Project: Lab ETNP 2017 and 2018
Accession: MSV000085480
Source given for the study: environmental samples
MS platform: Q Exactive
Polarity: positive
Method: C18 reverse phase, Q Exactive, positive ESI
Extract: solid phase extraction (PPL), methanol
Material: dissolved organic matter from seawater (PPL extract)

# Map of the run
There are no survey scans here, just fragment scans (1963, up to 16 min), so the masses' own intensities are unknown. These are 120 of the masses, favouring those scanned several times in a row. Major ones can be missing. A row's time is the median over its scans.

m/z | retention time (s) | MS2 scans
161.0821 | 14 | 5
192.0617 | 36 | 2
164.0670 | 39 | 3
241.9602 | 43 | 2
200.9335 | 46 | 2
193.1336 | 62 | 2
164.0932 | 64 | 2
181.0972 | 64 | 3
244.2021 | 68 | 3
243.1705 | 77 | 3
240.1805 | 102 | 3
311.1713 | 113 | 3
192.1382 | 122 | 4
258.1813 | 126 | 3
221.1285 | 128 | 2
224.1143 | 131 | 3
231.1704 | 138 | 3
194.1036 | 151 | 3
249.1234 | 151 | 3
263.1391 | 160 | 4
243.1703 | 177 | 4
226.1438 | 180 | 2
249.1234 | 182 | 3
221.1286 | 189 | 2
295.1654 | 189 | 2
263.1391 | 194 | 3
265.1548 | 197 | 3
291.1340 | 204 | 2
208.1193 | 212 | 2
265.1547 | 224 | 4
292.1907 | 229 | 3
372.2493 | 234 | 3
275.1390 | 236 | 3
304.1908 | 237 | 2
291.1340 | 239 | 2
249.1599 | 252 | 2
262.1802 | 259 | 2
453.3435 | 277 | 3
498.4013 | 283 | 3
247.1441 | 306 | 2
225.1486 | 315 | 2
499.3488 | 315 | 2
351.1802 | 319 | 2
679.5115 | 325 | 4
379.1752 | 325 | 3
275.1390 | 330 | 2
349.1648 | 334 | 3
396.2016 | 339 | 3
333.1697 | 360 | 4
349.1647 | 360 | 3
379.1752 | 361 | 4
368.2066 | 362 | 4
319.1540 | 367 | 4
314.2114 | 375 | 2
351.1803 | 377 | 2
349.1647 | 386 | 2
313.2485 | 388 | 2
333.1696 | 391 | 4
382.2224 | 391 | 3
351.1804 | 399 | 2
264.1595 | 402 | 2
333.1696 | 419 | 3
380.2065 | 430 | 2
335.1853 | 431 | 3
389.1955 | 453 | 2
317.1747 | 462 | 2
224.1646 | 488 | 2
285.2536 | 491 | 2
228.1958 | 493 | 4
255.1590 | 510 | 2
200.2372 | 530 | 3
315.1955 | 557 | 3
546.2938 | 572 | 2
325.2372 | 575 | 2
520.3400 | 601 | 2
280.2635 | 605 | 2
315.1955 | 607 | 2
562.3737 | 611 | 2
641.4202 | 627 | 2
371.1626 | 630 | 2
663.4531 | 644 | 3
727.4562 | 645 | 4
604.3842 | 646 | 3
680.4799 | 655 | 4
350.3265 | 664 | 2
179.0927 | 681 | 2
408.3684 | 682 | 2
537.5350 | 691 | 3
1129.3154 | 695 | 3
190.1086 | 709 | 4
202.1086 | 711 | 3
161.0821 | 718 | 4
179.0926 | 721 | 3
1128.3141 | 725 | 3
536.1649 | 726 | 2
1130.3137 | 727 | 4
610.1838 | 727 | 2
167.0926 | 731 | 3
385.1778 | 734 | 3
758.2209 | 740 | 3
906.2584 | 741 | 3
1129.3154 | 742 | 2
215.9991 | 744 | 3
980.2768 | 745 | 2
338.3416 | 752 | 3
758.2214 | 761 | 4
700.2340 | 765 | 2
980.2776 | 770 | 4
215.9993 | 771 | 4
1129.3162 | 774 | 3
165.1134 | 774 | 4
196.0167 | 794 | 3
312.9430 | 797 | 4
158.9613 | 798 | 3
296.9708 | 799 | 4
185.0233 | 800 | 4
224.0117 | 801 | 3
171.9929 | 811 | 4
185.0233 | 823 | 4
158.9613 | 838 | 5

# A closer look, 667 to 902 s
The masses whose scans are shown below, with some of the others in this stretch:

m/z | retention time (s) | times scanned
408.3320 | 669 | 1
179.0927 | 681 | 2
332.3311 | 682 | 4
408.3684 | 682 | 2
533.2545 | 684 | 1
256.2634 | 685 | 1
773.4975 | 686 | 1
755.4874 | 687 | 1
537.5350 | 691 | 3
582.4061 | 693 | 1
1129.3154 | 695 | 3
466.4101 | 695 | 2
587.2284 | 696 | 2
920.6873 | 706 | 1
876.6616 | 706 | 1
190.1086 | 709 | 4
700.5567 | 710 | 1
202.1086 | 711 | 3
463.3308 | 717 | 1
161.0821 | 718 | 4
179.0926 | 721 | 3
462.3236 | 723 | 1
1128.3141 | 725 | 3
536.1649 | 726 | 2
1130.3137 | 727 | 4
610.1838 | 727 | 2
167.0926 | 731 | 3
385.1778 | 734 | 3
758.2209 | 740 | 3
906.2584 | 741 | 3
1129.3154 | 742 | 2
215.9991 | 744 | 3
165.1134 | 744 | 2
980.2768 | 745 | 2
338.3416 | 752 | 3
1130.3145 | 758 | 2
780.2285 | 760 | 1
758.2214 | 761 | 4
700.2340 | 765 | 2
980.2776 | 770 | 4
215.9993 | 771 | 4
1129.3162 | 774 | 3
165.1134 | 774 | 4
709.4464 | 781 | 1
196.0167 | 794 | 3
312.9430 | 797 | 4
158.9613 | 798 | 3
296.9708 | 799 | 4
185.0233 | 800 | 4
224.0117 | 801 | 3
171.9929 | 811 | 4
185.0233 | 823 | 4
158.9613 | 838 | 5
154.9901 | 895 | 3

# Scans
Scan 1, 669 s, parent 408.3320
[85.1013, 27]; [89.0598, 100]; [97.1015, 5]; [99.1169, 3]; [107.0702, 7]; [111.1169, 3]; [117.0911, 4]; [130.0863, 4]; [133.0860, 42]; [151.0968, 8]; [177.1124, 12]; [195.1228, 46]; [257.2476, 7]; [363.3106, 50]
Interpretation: Precursor loses CH3NO to 363.3106. Fragments: 363.3106 C20H43O5+, 195.1228 C8H19O5+, 85.1013 C6H13+. Tentatively 2-[2-[2-(2-dodecoxyethoxy)ethoxy]ethoxy]ethyl formate, CCCCCCCCCCCCOCCOCCOCCOCCOC=O or a related isomer (C21H42O6, [M+NH4]+). Confidence 0.56.

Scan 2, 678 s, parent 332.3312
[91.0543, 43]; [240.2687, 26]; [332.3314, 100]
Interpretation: Fragments: 240.2687 C16H34N+, 91.0543 C7H7+. [M]+ of C23H42N: Benzyl-dimethyl-tetradecylammonium, CCCCCCCCCCCCCC[N+](C)(C)Cc1ccccc1, or an isomer much like it. Confidence 0.97.

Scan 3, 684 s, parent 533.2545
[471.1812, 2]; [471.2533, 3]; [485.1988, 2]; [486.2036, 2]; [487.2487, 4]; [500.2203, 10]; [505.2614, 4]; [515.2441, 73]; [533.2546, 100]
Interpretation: Precursor loses H2O to 515.2441. Peaks explained: 515.2441 C33H31N4O2+, 505.2614 C32H33N4O2+, 487.2487 C32H31N4O+. C33H33N4O3+; most likely C33H32N4O3 as [M+H]+. No structure assigned. Confidence 0.81. Likely class: Tetrapyrroles and derivatives.

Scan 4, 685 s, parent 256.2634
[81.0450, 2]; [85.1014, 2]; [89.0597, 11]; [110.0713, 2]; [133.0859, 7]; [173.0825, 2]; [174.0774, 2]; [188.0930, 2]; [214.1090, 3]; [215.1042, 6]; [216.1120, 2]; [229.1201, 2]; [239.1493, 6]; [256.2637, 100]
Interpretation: Best ion formula, uncertain: C16H34NO+. A better scan would help confirm this.

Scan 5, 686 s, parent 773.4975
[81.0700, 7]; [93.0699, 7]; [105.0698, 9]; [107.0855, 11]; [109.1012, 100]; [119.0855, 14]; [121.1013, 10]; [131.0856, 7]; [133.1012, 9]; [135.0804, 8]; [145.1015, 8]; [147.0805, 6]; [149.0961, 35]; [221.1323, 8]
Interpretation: Fragments: 149.0961 C10H13O+, 119.0855 C9H11+, 109.1012 C8H13+, 107.0855 C8H11+. Tentatively 19'-Hexanoyloxyfucoxanthin, CCCCCC(=O)OCC(C=C=C1C(C)(C)CC(OC(C)=O)CC1(C)O)=CC=CC(C)=CC=CC=C(C)C=CC=C(C)C(=O)CC12OC1(C)CC(O)CC2(C)C or a related isomer (C48H68O8, [M+H]+). Confidence 0.51. Likely class: Prenol lipids.
Ranked candidates for C48H68O8 [M+H]+:
- 19'-Hexanoyloxyfucoxanthin, CCCCCC(=O)OCC(C=C=C1C(C)(C)CC(OC(C)=O)CC1(C)O)=CC=CC(C)=CC=CC=C(C)C=CC=C(C)C(=O)CC12OC1(C)CC(O)CC2(C)C: 0.35
- other: 0.65

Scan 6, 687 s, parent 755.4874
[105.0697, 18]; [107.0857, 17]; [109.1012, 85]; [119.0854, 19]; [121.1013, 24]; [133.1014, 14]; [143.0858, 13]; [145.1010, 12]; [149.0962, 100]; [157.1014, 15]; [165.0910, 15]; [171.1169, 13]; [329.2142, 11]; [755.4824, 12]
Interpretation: Appears at about the same time as scan 5, and the two masses fit one molecule, C48H68O8, as [M+H]+ there and [M+H-H2O]+ here. That would make the ion C48H67O7+.

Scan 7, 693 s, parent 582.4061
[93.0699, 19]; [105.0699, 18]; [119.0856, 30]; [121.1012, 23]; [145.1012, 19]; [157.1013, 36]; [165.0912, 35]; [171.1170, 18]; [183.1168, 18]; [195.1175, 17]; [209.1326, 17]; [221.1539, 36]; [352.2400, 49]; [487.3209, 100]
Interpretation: Fragments with one fitting formula: 165.0912 C10H13O2+, 157.1013 C12H13+, 121.1012 C9H13+, 119.0856 C9H11+, 93.0699 C7H9+.

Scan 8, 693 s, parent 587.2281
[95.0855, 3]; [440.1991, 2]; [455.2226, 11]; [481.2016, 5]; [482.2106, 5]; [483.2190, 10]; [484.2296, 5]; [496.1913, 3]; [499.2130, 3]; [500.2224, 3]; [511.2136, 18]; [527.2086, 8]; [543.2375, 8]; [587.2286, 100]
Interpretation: Precursor loses CO2 to 543.2375, C2H4O2 to 527.2086. Assigned ions: 543.2375 C34H31N4O3+, 511.2136 C33H27N4O2+, 483.2190 C32H27N4O+. C35H31N4O5+; most likely C35H30N4O5 as [M+H]+. No structure assigned. Confidence 0.73.
Ranked candidates for C35H30N4O5 [M+H]+:
- C=CC1=C(C)c2cc3[nH]c(c(C=CC(=O)O)c3C)c3c4nc(cc5[nH]c(cc1n2)c(C)c5C=C)C(C)=C4C(=O)C3C(=O)OC: 0.44
- other: 0.56

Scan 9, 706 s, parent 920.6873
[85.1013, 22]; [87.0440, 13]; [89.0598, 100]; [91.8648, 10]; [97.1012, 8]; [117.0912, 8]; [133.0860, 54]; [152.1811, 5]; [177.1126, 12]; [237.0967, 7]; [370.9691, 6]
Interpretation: Tentatively CCCCCCCCCCCCCCCCOCCOCCOCCOCCOCCOCCOCCOCCOCCOCCOCCOCCOCCOCCOCCO or a related isomer (C46H94O16, [M+NH4]+). Confidence 0.51.
Ranked candidates for C46H94O16 [M+NH4]+:
- CCCCCCCCCCCCCCCCOCCOCCOCCOCCOCCOCCOCCOCCOCCOCCOCCOCCOCCOCCOCCO: 0.37
- other: 0.63

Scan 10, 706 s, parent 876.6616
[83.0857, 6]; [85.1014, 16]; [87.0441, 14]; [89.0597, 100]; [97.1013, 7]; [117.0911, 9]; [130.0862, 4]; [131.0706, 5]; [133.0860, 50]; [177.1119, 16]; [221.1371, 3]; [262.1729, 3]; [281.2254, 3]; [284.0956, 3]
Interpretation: Assigned ions: 177.1119 C8H17O4+, 133.0860 C6H13O3+, 89.0597 C4H9O2+. Tentatively CCCCCCCCCCCCCCCCOCCOCCOCCOCCOCCOCCOCCOCCOCCOCCOCCOCCOCCOCCO or a related isomer (C44H90O15, [M+NH4]+). Confidence 0.52.
Ranked candidates for C44H90O15 [M+NH4]+:
- CCCCCCCCCCCCCCCCOCCOCCOCCOCCOCCOCCOCCOCCOCCOCCOCCOCCOCCOCCO: 0.43
- other: 0.57

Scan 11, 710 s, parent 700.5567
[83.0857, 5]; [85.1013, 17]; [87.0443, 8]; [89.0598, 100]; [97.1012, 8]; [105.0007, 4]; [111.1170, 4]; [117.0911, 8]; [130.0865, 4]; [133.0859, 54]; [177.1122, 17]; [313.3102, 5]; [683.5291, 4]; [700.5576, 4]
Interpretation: Fragments: 133.0859 C6H13O3+, 89.0598 C4H9O2+. Tentatively CCCCCCCCCCCCCCCCOCCOCCOCCOCCOCCOCCOCCOCCOCCOCCO or a related isomer (C36H74O11, [M+NH4]+). Confidence 0.50.

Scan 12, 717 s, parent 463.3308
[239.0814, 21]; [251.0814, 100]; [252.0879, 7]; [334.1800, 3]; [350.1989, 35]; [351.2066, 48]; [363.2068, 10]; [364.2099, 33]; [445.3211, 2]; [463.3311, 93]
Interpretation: Peaks explained: 363.2068 C23H27N2O2+, 351.2066 C22H27N2O2+, 251.0814 C15H11N2O2+, 239.0814 C14H11N2O2+. Tentatively 1,4-bis(octylamino)anthracene-9,10-dione, CCCCCCCCNc1ccc(NCCCCCCCC)c2c1C(=O)c1ccccc1C2=O or a related isomer (C30H42N2O2, [M+H]+). Confidence 0.53.
Ranked candidates for C30H42N2O2 [M+H]+:
- 1,4-bis(octylamino)anthracene-9,10-dione, CCCCCCCCNc1ccc(NCCCCCCCC)c2c1C(=O)c1ccccc1C2=O: 0.26
- 1,4-bis(2-ethylhexylamino)anthracene-9,10-dione, CCCCC(CC)CNc1ccc(NCC(CC)CCCC)c2c1C(=O)c1ccccc1C2=O: 0.26
- other: 0.48

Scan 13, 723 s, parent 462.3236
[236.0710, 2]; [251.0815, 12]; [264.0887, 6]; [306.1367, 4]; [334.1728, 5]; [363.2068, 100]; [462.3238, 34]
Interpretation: Formula candidates: C24H48NO5S+ 0.09.

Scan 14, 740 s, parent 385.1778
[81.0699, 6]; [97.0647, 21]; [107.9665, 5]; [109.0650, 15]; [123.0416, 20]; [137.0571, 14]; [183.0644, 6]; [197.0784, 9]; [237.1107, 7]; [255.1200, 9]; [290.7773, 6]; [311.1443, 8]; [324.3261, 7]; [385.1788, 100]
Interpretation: Fragments with one fitting formula: 109.0650 C7H9O+, 97.0647 C6H9O+, 81.0699 C6H9+.

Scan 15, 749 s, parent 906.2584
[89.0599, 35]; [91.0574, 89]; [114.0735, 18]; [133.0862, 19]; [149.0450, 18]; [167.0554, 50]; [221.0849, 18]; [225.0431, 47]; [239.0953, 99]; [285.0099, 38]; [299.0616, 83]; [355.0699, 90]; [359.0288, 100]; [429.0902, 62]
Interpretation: Reads as siloxane background ion. Confidence 0.95.

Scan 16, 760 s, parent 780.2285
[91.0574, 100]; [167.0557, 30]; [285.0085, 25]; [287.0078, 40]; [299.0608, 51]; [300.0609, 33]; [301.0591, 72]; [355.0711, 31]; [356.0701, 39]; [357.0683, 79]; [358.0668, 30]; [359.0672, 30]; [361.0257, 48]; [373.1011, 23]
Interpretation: Unknown.

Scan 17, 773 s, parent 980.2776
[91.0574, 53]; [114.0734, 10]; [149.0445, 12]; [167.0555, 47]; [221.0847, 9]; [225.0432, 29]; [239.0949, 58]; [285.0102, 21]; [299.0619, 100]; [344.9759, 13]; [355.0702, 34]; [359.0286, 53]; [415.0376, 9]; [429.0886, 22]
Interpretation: Reads as siloxane background ion. Confidence 0.95.

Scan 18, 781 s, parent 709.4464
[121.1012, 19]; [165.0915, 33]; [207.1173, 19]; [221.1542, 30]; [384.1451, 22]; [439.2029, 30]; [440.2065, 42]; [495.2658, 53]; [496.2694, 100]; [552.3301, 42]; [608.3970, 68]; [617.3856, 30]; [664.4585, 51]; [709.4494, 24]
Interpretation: Fragments with one fitting formula: 165.0915 C10H13O2+, 121.1012 C9H13+.

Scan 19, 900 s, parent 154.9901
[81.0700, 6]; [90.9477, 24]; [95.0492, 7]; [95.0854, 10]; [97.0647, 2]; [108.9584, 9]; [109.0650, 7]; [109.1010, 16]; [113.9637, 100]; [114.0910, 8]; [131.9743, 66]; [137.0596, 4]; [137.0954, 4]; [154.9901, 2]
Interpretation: Likely iron adduct ion: FeC4H7N2O+. Confidence 0.92.

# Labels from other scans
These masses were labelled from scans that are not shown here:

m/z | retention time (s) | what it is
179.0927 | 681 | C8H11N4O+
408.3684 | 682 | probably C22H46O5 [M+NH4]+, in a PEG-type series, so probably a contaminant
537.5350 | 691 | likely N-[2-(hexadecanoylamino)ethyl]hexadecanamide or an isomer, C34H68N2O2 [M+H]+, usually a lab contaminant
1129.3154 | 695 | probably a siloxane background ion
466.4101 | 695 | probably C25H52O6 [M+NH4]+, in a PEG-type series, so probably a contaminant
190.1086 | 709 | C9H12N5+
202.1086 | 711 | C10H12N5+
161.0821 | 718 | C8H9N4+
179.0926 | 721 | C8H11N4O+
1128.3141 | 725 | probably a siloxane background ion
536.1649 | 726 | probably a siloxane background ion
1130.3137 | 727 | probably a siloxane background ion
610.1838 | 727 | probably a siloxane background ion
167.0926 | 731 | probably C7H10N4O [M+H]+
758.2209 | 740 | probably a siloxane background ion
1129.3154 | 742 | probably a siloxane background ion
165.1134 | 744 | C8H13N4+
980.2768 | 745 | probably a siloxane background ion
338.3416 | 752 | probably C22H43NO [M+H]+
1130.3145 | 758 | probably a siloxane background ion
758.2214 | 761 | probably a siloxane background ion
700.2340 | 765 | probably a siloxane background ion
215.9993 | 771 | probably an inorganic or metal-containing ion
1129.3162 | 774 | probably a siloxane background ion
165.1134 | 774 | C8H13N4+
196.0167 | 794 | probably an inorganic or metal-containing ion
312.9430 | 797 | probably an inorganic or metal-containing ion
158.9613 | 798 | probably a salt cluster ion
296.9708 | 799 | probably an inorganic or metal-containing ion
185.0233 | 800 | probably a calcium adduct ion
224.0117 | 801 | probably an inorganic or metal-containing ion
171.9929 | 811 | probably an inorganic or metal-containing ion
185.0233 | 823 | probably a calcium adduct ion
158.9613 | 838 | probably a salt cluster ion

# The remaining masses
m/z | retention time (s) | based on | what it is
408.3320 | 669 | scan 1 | tentatively 2-[2-[2-(2-dodecoxyethoxy)ethoxy]ethoxy]ethyl formate or an isomer, C21H42O6 [M+NH4]+, usually a lab contaminant
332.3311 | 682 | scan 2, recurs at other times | Benzyl-dimethyl-tetradecylammonium or an isomer, C23H42N [M]+, usually a lab contaminant (perhaps background, or a peak's tail)
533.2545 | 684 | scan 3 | probably C33H32N4O3 [M+H]+
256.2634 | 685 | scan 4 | tentatively C16H34NO+
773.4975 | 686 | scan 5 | tentatively 19'-Hexanoyloxyfucoxanthin or an isomer, C48H68O8 [M+H]+
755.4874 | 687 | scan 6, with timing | probably [M+H-H2O]+ of the molecule that gives 773.4975 (tentatively 19'-Hexanoyloxyfucoxanthin or an isomer)
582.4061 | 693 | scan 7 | unknown
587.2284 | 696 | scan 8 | probably C35H30N4O5 [M+H]+
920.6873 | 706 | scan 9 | tentatively CCCCCCCCCCCCCCCCOCCOCCOCCOCCOCCOCCOCCOCCOCCOCCOCCOCCOCCOCCOCCO or an isomer, C46H94O16 [M+NH4]+, usually a lab contaminant
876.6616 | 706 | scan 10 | tentatively CCCCCCCCCCCCCCCCOCCOCCOCCOCCOCCOCCOCCOCCOCCOCCOCCOCCOCCOCCO or an isomer, C44H90O15 [M+NH4]+, usually a lab contaminant
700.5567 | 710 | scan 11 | tentatively CCCCCCCCCCCCCCCCOCCOCCOCCOCCOCCOCCOCCOCCOCCOCCO or an isomer, C36H74O11 [M+NH4]+, usually a lab contaminant
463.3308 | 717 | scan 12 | tentatively 1,4-bis(octylamino)anthracene-9,10-dione or an isomer, C30H42N2O2 [M+H]+, usually a lab contaminant
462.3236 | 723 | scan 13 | unknown
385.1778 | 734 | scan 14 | unknown
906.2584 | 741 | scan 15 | probably a siloxane background ion
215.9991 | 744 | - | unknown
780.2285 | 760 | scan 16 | unknown
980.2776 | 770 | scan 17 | probably a siloxane background ion
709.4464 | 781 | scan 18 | unknown
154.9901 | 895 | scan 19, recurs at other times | probably an iron adduct ion (perhaps background, or a peak's tail)

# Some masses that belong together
- At 686 s, 2 masses probably come from one molecule, tentatively 19'-Hexanoyloxyfucoxanthin or an isomer (C48H68O8): 773.4975 [M+H]+ and 755.4874 [M+H-H2O]+.